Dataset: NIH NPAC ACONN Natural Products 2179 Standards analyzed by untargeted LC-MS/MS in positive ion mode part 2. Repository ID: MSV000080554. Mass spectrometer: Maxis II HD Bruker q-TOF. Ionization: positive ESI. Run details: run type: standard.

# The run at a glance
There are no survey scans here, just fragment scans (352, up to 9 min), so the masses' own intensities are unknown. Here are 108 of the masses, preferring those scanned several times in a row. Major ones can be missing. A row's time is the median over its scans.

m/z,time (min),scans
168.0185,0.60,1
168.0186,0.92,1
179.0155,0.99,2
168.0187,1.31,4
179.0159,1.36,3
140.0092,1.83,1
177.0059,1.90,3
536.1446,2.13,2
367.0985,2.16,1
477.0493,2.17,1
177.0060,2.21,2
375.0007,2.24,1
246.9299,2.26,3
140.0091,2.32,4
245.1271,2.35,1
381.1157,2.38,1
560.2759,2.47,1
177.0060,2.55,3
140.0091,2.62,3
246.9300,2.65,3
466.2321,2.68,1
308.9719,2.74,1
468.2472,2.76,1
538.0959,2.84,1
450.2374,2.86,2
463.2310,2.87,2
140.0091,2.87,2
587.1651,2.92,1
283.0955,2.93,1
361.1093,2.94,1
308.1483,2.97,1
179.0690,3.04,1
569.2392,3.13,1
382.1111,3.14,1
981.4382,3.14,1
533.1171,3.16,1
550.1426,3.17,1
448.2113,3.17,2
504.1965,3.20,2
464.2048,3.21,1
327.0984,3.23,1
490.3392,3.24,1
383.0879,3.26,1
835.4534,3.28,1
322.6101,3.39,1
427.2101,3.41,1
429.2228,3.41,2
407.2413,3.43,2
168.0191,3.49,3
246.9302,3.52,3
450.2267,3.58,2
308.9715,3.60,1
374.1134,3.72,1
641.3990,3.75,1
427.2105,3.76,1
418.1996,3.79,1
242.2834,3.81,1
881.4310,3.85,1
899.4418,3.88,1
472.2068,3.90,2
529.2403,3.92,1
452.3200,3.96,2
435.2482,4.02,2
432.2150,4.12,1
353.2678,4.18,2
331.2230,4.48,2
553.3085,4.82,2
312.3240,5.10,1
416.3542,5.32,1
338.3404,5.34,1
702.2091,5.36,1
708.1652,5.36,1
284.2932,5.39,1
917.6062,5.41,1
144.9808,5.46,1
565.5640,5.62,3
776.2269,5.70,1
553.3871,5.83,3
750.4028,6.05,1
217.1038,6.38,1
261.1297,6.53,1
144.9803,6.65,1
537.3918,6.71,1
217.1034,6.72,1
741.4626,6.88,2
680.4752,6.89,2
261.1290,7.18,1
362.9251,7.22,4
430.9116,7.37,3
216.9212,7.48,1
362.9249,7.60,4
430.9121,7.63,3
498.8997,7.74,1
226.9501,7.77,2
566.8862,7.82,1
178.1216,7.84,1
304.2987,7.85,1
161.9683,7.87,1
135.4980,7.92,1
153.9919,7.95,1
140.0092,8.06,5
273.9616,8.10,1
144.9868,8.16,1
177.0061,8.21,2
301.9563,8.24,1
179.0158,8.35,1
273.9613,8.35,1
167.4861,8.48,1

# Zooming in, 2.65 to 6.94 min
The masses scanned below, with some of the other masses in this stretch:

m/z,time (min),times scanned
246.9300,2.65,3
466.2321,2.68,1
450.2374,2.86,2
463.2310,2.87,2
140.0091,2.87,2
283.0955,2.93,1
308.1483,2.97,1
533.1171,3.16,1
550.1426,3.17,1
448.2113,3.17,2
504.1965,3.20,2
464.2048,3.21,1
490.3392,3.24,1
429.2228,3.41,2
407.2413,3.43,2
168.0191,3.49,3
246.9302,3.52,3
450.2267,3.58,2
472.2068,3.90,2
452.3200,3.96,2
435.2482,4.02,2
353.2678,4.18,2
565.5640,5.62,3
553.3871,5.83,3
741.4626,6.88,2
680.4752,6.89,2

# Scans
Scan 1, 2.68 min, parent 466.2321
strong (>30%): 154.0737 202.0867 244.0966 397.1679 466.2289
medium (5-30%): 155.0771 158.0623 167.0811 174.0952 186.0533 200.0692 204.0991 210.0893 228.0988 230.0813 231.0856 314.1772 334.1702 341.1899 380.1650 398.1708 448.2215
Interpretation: Ion C26H32N3O5+, likely [M+H]+ of C26H31N3O5; structure open.

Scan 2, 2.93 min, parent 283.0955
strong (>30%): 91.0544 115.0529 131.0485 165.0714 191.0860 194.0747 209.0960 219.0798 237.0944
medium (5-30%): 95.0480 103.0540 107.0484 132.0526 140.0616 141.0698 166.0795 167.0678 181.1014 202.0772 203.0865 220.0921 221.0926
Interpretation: Ion C17H15O4+, likely [M+H]+ of C17H14O4; structure open.
Structure candidates for C17H14O4 [M+H]+, most likely first:
- O=C1OC(c2ccc(O)cc2)C(O)=C1Cc1ccccc1: 0.46
- 9-hydroxymicroperfuranone, O=C1OC(O)C(Cc2ccccc2)=C1c1ccc(O)cc1: 0.23
- other: 0.31

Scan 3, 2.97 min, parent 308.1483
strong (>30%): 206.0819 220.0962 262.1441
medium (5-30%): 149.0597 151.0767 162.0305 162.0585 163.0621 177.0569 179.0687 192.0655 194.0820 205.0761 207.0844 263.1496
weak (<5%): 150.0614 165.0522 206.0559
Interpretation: Ion C16H22NO5+, likely [M+H]+ of C16H21NO5; structure open. Class: Carboxylic acids and derivatives.

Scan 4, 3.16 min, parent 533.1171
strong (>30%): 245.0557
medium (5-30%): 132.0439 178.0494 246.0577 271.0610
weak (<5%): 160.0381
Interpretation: Composition C27H21N2O10+; not identified further.

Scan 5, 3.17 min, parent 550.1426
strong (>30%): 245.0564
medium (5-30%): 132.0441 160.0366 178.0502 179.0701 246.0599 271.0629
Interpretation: Ion C27H24N3O10+, likely [M+NH4]+ of C27H20N2O10; structure open. Class: Benzene and substituted derivatives.
Structure candidates for C27H20N2O10 [M+NH4]+, most likely first:
- Dethiosecoemestrin, COc1ccc(C(=O)OC2C=COC=C3C=C4C(=O)N(C)C(=O)C(=O)N4C32)cc1Oc1cc(C=O)ccc1O: 0.19
- other: 0.81

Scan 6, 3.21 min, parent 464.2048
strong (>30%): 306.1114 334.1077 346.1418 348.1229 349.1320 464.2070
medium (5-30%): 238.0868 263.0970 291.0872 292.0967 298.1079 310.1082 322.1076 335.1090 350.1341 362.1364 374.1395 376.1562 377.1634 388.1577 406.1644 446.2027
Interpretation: Composition C27H30NO6+; not identified further.

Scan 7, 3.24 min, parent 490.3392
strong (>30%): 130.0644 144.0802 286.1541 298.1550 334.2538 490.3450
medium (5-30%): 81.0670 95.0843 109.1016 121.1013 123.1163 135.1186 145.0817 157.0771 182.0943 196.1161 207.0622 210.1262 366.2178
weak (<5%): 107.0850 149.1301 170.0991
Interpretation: Ion C31H44N3O2+, likely [M+H]+ of C31H43N3O2; structure open. Class: Indoles and derivatives.
Structure candidates for C31H43N3O2 [M+H]+, most likely first:
- CC(C)C1NC(=O)C2CC34CC5C6(C)CCCC(C)(C)C6CCC5(C)N(c5ccccc53)C4N2C1=O: 0.18
- C=C1CCC2C(C)(C)CCCC2(C)C1CC12CC3C(=O)NC(C(C)C)=C(O)N3C1Nc1ccccc12: 0.06
- other: 0.76

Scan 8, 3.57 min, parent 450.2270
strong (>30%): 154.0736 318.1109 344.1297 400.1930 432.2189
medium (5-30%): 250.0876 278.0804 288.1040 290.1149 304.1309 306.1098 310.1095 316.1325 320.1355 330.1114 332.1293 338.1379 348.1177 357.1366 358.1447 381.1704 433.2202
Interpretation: Ion C27H32NO5+, likely [M+H]+ of C27H31NO5; structure open.
Structure candidates for C27H31NO5 [M+H]+, most likely first:
- Yaequinolone J1, COc1ccc(C2(O)c3c(ccc4c3OC(C)(CCC=C(C)C)C=C4)NC(=O)C2OC)cc1: 0.17
- Pesimquinolone D, C=C(C)C1CCC(C)=CC1c1ccc2c(c1O)C(O)(c1ccc(OC)cc1)C(OC)C(=O)N2: 0.05
- other: 0.78

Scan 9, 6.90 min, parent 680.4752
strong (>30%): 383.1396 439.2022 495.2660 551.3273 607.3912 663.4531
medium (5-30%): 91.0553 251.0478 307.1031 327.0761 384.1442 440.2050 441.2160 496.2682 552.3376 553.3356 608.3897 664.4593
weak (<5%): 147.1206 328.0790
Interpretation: Composition C42H67NO4P+; not identified further. Class: Organic phosphoric acids and derivatives.

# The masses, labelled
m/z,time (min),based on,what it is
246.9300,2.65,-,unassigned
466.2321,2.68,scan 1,probably C26H31N3O5 [M+H]+
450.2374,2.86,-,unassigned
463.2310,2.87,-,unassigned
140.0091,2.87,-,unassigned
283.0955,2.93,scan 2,probably C17H14O4 [M+H]+
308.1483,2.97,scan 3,probably C16H21NO5 [M+H]+
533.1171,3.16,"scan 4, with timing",probably [M+H]+ of the molecule that gives 550.1426 (C27H20N2O10)
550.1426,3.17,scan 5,probably C27H20N2O10 [M+NH4]+
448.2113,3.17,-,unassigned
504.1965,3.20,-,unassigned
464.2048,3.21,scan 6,C27H30NO6+
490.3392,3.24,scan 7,probably C31H43N3O2 [M+H]+
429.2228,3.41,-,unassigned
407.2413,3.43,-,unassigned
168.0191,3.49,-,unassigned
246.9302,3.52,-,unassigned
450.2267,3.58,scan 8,probably C27H31NO5 [M+H]+
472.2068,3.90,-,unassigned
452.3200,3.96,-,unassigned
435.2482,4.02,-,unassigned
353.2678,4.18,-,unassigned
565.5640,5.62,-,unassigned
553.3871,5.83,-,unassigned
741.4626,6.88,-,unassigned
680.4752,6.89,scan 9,C42H67NO4P+

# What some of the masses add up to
- At 3.17 min, 2 masses probably come from one molecule, C27H20N2O10: 550.1426 [M+NH4]+ and 533.1171 [M+H]+.